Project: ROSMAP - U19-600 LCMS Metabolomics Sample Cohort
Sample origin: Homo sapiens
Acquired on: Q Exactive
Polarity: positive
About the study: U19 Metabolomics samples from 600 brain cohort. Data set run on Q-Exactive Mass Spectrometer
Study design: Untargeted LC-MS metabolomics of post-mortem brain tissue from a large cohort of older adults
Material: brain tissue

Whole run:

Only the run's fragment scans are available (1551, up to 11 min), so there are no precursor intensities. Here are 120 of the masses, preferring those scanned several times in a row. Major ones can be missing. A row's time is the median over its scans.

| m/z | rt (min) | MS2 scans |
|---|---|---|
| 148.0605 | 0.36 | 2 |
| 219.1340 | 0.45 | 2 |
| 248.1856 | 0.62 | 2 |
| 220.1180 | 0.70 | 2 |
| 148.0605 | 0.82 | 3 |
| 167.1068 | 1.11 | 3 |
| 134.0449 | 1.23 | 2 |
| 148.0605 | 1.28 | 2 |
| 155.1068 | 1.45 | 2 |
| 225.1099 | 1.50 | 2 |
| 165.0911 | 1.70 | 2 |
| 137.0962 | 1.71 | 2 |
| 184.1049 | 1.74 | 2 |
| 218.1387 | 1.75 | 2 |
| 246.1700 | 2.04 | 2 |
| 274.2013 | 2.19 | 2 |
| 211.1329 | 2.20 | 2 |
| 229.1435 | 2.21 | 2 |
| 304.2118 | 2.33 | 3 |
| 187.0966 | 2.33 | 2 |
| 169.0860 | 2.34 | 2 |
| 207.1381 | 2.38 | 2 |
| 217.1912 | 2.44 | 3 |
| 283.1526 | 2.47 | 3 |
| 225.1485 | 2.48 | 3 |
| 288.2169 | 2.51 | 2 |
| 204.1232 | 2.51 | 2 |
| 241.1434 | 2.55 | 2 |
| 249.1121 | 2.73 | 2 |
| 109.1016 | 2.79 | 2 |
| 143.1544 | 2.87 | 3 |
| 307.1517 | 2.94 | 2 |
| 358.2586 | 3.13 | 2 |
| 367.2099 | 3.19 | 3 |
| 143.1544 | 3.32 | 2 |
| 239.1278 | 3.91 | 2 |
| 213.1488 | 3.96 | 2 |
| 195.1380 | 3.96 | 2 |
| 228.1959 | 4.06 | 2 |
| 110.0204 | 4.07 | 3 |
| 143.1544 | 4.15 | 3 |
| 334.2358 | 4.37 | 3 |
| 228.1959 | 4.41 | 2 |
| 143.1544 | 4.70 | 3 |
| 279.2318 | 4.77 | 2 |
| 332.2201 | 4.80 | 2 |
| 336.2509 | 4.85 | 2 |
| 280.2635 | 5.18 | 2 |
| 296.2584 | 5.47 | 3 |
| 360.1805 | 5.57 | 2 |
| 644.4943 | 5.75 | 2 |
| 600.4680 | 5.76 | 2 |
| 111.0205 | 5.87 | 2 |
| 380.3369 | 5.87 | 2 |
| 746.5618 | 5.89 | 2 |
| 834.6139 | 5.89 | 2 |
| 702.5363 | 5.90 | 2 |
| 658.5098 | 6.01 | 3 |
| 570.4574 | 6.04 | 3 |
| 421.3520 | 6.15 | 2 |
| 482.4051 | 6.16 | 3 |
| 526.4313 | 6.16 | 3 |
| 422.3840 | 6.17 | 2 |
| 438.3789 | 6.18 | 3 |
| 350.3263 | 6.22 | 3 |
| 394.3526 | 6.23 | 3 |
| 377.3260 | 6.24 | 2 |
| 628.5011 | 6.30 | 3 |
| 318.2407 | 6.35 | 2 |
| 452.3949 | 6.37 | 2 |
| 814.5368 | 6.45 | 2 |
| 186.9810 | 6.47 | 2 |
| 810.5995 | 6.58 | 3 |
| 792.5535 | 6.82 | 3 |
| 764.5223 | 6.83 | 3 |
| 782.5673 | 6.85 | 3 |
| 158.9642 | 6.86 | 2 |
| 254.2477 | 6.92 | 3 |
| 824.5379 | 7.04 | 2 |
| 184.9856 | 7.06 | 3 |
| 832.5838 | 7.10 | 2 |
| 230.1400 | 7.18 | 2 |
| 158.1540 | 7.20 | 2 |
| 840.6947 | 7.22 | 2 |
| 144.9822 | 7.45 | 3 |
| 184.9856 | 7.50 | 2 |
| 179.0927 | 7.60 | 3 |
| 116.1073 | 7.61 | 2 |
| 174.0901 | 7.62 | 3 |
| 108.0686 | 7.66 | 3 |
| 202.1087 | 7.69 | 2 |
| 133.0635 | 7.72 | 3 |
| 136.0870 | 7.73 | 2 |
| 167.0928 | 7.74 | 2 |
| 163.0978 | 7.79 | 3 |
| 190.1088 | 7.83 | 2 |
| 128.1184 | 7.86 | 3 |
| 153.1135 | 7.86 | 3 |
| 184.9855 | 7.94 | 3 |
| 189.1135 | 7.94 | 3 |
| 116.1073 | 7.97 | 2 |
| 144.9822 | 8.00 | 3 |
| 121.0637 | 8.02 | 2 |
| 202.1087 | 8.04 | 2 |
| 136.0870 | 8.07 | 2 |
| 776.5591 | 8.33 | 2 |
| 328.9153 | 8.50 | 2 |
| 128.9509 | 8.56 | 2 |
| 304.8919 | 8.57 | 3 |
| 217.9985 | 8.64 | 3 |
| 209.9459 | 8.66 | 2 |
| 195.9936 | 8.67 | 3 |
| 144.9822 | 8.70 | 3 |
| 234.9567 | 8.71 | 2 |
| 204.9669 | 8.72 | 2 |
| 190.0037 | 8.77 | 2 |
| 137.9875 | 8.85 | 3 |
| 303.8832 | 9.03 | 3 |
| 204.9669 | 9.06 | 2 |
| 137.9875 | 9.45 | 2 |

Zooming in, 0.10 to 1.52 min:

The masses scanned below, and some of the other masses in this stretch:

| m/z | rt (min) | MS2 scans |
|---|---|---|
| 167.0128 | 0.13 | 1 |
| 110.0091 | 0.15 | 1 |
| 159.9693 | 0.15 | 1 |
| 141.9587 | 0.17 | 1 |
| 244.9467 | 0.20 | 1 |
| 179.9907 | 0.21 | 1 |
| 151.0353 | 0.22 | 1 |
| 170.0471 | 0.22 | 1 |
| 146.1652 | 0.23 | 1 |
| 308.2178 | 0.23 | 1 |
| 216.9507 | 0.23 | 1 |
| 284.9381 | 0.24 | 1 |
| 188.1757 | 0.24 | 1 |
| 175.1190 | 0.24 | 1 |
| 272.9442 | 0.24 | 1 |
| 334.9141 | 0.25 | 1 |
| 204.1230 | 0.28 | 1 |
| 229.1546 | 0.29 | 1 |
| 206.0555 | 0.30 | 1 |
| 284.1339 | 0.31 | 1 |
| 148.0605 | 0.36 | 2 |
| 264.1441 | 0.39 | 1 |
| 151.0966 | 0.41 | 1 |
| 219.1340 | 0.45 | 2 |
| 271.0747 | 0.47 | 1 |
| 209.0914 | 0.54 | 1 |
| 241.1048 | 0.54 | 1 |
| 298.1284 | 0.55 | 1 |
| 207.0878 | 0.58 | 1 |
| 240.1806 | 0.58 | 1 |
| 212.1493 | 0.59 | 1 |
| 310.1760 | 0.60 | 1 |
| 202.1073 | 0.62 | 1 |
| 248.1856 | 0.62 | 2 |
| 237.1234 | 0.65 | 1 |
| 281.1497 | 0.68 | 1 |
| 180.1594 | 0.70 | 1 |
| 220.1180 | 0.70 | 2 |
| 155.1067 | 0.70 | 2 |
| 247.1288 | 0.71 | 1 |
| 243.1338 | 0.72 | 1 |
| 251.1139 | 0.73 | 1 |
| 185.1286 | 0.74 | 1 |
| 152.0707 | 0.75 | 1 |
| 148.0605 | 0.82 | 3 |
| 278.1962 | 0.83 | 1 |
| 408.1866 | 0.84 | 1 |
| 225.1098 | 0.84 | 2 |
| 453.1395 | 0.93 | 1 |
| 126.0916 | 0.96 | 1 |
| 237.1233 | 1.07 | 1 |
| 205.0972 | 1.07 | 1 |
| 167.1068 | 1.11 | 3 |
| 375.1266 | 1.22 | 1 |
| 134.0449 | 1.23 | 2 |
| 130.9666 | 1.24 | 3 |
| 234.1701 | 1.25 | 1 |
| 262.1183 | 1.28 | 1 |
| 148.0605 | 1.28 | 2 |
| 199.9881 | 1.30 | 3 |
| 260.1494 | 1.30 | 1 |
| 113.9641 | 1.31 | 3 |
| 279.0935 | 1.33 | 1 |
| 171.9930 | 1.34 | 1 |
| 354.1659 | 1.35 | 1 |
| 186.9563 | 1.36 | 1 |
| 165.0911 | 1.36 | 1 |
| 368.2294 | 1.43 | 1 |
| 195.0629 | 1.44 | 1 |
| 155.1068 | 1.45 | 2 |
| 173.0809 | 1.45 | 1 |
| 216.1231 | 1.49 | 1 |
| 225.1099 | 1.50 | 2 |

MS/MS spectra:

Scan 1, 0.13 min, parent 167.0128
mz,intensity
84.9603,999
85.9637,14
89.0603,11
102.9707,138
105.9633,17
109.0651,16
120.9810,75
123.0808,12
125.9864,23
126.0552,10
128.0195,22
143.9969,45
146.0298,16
Reads as inorganic or metal-containing ion. Confidence 0.80.

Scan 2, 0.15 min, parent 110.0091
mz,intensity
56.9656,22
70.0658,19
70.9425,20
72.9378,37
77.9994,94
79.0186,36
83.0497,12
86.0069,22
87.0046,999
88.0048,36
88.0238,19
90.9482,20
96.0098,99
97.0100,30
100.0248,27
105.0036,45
Reads as magnesium adduct ion (MgC3H4NO2+). Confidence 0.94.

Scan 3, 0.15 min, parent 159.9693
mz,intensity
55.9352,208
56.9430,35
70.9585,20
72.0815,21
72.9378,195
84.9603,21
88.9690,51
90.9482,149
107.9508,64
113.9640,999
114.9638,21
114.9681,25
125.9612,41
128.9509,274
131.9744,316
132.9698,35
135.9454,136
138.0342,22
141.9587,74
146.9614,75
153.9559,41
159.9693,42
Reads as inorganic or metal-containing ion. Confidence 0.80.

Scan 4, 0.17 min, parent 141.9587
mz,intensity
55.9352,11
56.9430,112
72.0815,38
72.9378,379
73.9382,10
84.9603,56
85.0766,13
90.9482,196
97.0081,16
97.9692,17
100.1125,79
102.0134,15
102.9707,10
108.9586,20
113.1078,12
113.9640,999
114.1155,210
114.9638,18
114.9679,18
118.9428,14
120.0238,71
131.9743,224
Reads as inorganic or metal-containing ion. Confidence 0.80.

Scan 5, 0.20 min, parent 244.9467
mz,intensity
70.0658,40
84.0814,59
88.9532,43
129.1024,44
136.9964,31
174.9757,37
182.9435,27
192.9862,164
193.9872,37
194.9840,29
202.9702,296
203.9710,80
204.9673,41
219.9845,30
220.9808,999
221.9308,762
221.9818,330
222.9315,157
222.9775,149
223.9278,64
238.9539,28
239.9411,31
Reads as inorganic or metal-containing ion. Confidence 0.80.

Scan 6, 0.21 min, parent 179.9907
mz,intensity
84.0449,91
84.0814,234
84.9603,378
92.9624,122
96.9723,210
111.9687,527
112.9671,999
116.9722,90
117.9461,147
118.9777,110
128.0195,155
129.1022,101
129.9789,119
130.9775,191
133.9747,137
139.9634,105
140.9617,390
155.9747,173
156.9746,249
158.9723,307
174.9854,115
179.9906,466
Reads as inorganic or metal-containing ion. Confidence 0.80.

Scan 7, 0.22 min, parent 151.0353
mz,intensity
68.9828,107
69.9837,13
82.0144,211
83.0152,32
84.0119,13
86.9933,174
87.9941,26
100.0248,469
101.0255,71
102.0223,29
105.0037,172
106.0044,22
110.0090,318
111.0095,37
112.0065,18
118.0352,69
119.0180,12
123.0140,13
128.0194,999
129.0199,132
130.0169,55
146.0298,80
Reads as magnesium adduct ion (MgC5H7N2O2+). Confidence 0.79.

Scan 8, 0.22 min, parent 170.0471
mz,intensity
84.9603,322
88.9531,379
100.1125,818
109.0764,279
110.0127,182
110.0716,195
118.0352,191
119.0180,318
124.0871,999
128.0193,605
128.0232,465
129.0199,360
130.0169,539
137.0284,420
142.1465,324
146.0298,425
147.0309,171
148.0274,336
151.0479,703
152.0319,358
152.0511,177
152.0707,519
Fragments with one fitting formula: 110.0716 C5H8N3+, 109.0764 C6H9N2+. Possible markers: 110.0716 (histidine immonium).

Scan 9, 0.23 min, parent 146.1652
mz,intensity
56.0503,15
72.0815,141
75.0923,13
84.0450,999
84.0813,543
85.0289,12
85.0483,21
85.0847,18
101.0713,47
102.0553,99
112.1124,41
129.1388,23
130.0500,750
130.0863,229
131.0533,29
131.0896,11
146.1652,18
The ion is C7H20N3+. Much of the strong signal is not assigned to this ion.

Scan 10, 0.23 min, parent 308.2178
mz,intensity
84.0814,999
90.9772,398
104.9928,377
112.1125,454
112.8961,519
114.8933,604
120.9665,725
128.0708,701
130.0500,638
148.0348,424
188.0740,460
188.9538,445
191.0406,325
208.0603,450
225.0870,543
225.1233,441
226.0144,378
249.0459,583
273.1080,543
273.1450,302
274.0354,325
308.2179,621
Tentative composition C13H30N3O5+. This spectrum alone may not be enough to confirm it. Much of the strong signal is not assigned to this ion.

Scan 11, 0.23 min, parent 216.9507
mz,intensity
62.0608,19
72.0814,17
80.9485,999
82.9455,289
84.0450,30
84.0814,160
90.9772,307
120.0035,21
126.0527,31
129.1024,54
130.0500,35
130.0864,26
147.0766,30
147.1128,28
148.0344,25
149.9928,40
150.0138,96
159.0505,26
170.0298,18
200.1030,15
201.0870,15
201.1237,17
Unknown.

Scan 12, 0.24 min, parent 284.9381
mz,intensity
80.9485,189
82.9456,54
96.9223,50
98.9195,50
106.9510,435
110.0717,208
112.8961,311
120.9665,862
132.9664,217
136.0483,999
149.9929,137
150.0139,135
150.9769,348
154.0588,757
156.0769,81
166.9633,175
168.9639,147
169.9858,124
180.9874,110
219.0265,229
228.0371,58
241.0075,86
No confident match or formula.

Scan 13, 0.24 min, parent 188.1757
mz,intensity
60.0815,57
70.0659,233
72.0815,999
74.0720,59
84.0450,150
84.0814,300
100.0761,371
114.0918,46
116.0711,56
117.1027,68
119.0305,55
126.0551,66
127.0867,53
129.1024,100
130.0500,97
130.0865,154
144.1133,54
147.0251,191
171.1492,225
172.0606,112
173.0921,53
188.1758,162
Likely N1-Acetylspermidine, CC(=O)NCCCNCCCCN (C9H21N3O, [M+H]+). Confidence 0.75. Class: Carboximidic acids and derivatives.
Chance of each structure for C9H21N3O [M+H]+:
  N1-Acetylspermidine, CC(=O)NCCCNCCCCN (75%)
  N8-Acetylspermidine, CC(=O)NCCCCNCCCN (3%)
  other (22%)
Peak formulas, by exact mass:
  188.1758 C9H22N3O+ (precursor)
  171.1492 C9H19N2O+
  144.1133 C6H14N3O+
  129.1024 C6H13N2O+ (*CNCCCNC(C)=O)
  117.1027 C5H13N2O+ (*NCCCNC(C)=O)
  114.0918 C6H12NO+
  100.0761 C5H10NO+ (*CCCNC(C)=O)
  84.0814 C5H10N+
  84.0450 C4H6NO+
  72.0815 C4H10N+ (*CCCCN)
  70.0659 C4H8N+
  60.0815 C3H10N+

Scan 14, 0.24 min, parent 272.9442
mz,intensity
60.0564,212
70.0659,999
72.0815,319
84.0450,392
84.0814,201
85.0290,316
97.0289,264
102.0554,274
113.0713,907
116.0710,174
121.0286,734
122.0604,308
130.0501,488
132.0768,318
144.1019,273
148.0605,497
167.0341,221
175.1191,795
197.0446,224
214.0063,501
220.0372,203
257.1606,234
Reads as inorganic or metal-containing ion. A better scan would help confirm this. Confidence 0.78.

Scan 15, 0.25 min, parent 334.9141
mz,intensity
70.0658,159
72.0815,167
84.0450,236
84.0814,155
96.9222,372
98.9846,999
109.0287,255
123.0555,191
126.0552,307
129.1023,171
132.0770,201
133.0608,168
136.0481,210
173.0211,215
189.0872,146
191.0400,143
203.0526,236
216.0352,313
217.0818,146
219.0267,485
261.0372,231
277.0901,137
Fragments with one fitting formula: 129.1023 C6H13N2O+, 126.0552 C6H8NO2+, 123.0555 C6H7N2O+, 109.0287 C6H5O2+, 84.0450 C4H6NO+. Possible markers: 84.0450 (glutamate or glutamine fragment).

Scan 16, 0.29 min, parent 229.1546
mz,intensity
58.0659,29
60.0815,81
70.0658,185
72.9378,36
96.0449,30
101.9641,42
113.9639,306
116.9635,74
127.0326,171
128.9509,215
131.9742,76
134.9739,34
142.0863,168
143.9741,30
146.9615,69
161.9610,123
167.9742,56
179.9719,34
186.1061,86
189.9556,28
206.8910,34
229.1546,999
Tentative composition C11H21N2O3+. A better scan would help confirm this.

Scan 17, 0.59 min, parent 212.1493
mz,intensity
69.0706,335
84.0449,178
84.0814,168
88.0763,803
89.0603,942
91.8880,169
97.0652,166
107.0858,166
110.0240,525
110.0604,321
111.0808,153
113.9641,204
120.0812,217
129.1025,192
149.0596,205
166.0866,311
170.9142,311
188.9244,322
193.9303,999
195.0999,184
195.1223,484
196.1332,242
Tentative composition C8H22NO5+.

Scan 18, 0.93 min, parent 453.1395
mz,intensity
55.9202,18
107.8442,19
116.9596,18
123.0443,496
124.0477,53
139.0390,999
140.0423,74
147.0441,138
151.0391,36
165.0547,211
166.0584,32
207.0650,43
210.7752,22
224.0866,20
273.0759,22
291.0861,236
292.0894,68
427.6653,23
Tentatively Catechin 7-O-glucopyranoside, OCC1OC(Oc2cc(O)c3c(c2)OC(c2ccc(O)c(O)c2)C(O)C3)C(O)C(O)C1O or a related isomer (C21H24O11, [M+H]+). Confidence 0.50.
Peak formulas, by exact mass:
  291.0861 C15H15O6+
  207.0650 C11H11O4+
  165.0547 C9H9O3+
  147.0441 C9H7O2+
  139.0390 C7H7O3+
  123.0443 C7H7O2+

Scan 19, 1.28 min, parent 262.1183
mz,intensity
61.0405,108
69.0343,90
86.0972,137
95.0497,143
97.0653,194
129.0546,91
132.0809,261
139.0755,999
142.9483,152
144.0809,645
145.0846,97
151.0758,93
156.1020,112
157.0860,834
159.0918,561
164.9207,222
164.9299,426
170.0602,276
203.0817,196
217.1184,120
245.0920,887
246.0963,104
[M+H]+ of C13H15N3O3; probably Trp-gly, NC(Cc1c[nH]c2ccccc12)C(=O)NCC(=O)O or a near isomer. Confidence 0.82. Class: Carboxylic acids and derivatives.
Peak formulas, by exact mass:
  245.0920 C13H13N2O3+
  203.0817 C11H11N2O2+
  170.0602 C11H8NO+
  159.0918 C10H11N2+
  157.0860 C8H13O3+
  151.0758 C9H11O2+
  144.0809 C10H10N+
  139.0755 C8H11O2+
  132.0809 C9H10N+
  129.0546 C6H9O3+
  97.0653 C6H9O+
  95.0497 C6H7O+
  86.0972 C5H12N+
  69.0343 C4H5O+

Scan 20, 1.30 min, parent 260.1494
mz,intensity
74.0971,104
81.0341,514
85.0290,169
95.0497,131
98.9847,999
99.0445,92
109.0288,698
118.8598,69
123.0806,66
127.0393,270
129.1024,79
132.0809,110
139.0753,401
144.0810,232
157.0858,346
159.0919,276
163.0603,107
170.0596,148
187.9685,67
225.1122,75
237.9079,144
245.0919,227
Tentative composition C12H22NO5+. Confidence 0.51.
Peak formulas, by exact mass:
  225.1122 C12H17O4+
  163.0603 C6H11O5+
  157.0858 C8H13O3+
  139.0753 C8H11O2+
  127.0393 C6H7O3+
  123.0806 C8H11O+
  109.0288 C6H5O2+
  99.0445 C5H7O2+
  95.0497 C6H7O+
  85.0290 C4H5O2+
  81.0341 C5H5O+

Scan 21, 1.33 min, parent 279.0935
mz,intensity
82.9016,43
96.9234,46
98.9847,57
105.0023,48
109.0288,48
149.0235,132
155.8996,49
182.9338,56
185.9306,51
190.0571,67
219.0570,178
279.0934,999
The ion is C18H16OP+. A better scan would help confirm this.

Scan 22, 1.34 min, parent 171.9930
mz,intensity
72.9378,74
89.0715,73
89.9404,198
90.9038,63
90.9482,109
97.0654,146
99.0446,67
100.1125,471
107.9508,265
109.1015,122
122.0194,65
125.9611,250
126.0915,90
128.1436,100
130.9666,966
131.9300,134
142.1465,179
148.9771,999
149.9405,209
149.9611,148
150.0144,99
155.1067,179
Reads as inorganic or metal-containing ion. Confidence 0.80.

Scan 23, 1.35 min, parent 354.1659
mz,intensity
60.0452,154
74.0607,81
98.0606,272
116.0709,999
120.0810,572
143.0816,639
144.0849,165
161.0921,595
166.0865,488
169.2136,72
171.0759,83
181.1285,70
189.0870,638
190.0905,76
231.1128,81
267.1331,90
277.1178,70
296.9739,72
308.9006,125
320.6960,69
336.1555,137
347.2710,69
[M+H]+ of C16H23N3O6; probably Ser-Thr-Phe, CC(O)C(NC(=O)C(N)CO)C(=O)NC(Cc1ccccc1)C(=O)O or a near isomer. Confidence 0.71. Class: Polypeptides.
Peak formulas, by exact mass:
  336.1555 C16H22N3O5+
  277.1178 C14H17N2O4+
  231.1128 C13H15N2O2+
  189.0870 C7H13N2O4+
  171.0759 C7H11N2O3+
  166.0865 C9H12NO2+
  161.0921 C6H13N2O3+
  143.0816 C6H11N2O2+
  120.0810 C8H10N+
  116.0709 C5H10NO2+
  98.0606 C5H8NO+
  74.0607 C3H8NO+
  60.0452 C2H6NO+

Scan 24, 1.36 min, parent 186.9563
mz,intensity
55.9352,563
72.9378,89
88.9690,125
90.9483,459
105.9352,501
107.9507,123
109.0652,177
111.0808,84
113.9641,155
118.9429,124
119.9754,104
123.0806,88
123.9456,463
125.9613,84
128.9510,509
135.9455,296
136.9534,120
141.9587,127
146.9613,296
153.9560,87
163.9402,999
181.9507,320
Reads as inorganic or metal-containing ion. Confidence 0.80.

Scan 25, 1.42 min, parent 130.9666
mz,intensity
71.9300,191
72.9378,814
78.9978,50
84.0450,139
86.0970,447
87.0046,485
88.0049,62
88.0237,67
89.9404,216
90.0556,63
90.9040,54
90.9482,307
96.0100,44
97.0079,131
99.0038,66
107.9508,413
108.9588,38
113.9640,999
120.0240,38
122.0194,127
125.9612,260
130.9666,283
Reads as iron adduct ion (FeC2H5NO2+). Confidence 0.97.

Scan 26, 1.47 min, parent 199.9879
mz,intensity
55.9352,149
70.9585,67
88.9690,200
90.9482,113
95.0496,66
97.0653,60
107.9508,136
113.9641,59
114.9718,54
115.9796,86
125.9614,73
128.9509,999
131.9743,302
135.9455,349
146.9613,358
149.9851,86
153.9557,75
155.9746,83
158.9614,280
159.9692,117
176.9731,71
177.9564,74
Reads as inorganic or metal-containing ion. Confidence 0.80.

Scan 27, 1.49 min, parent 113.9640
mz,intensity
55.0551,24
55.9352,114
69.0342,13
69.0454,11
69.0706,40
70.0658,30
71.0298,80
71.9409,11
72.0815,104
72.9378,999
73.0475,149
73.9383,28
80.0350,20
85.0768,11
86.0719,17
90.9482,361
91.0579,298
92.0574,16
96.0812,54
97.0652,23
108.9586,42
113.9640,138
Reads as iron adduct ion (FeC2H4NO+). Confidence 0.97.

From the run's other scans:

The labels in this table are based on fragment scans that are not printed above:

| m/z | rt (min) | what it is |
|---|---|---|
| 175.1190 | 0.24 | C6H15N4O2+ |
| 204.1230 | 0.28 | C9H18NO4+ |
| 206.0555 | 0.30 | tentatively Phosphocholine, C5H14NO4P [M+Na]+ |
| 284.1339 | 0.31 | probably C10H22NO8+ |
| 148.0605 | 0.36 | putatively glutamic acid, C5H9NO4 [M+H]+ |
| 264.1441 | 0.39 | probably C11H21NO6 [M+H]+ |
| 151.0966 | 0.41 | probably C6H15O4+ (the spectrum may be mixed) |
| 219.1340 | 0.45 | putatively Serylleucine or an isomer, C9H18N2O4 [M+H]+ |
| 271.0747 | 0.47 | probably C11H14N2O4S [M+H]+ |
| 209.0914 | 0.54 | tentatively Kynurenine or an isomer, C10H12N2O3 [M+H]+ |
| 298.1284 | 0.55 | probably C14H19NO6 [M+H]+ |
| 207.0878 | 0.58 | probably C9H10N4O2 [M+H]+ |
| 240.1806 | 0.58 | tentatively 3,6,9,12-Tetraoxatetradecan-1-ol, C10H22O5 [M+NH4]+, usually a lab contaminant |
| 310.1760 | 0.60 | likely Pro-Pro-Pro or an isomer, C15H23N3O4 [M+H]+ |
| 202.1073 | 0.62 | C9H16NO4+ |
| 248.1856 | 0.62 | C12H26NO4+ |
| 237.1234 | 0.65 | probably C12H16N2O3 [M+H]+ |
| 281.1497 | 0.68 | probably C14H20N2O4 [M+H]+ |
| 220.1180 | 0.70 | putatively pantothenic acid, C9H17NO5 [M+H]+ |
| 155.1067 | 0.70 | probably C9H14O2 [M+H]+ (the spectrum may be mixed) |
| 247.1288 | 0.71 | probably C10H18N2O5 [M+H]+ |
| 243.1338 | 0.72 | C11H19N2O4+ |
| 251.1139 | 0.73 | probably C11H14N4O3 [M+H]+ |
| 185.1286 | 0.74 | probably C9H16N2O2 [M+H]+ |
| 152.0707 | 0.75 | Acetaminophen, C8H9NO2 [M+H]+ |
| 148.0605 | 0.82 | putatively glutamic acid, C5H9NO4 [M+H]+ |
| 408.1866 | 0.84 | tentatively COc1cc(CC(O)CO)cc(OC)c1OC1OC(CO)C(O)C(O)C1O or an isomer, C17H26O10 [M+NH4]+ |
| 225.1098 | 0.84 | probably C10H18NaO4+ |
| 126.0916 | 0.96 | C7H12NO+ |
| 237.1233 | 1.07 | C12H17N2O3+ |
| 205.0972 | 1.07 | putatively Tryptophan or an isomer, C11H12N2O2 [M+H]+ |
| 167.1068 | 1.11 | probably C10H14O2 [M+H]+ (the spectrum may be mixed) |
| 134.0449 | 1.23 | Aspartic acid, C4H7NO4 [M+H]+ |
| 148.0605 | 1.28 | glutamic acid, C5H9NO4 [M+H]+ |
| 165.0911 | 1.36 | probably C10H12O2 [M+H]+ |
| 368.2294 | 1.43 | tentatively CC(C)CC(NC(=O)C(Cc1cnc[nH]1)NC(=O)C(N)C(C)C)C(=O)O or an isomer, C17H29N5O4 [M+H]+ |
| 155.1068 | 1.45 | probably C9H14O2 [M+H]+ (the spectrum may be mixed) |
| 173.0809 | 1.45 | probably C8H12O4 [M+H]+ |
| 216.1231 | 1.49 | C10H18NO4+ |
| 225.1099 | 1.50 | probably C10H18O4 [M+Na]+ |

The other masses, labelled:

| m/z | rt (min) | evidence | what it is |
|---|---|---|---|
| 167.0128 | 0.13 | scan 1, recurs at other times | probably an inorganic or metal-containing ion (perhaps background, or a peak's tail) |
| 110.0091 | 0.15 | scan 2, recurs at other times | probably a magnesium adduct ion (perhaps background, or a peak's tail) |
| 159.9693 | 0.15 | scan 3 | probably an inorganic or metal-containing ion |
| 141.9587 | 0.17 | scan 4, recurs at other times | probably an inorganic or metal-containing ion (perhaps background, or a peak's tail) |
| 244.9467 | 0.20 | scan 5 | probably an inorganic or metal-containing ion |
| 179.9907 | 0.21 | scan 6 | probably an inorganic or metal-containing ion |
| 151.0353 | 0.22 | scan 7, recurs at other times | probably a magnesium adduct ion (perhaps background, or a peak's tail) |
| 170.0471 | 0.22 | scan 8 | unknown |
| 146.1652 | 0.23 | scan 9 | probably C7H20N3+ (the spectrum may be mixed) |
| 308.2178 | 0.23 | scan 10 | tentatively C13H30N3O5+ (the spectrum may be mixed) |
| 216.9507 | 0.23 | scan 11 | unknown |
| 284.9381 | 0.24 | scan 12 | unknown |
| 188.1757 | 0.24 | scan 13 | likely N1-Acetylspermidine, C9H21N3O [M+H]+ |
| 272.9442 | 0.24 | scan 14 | probably an inorganic or metal-containing ion |
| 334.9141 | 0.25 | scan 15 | unknown |
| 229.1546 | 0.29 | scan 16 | tentatively C11H21N2O3+ |
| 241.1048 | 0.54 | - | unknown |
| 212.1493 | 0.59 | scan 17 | tentatively C8H22NO5+ |
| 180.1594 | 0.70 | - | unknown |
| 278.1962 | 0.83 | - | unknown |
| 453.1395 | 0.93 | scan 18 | tentatively Catechin 7-O-glucopyranoside or an isomer, C21H24O11 [M+H]+ |
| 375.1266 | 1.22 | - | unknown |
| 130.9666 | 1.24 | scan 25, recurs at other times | probably an iron adduct ion (perhaps background, or a peak's tail) |
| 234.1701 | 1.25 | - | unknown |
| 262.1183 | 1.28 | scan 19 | likely Trp-gly or an isomer, C13H15N3O3 [M+H]+ |
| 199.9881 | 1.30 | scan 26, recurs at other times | probably an inorganic or metal-containing ion (perhaps background, or a peak's tail) |
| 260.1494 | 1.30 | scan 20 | tentatively C12H22NO5+ |
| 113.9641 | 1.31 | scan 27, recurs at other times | probably an iron adduct ion (perhaps background, or a peak's tail) |
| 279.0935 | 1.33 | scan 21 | probably C18H16OP+ |
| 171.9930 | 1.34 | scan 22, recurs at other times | probably an inorganic or metal-containing ion (perhaps background, or a peak's tail) |
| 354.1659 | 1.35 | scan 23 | likely Ser-Thr-Phe or an isomer, C16H23N3O6 [M+H]+ |
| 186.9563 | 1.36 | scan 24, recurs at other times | probably an inorganic or metal-containing ion (perhaps background, or a peak's tail) |
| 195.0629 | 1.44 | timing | probably [M+Na]+ of the molecule that gives 173.0809 (C8H12O4) |

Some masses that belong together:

- At 1.45 min, 2 masses probably come from one molecule, C8H12O4: 173.0809 [M+H]+ and 195.0629 [M+Na]+.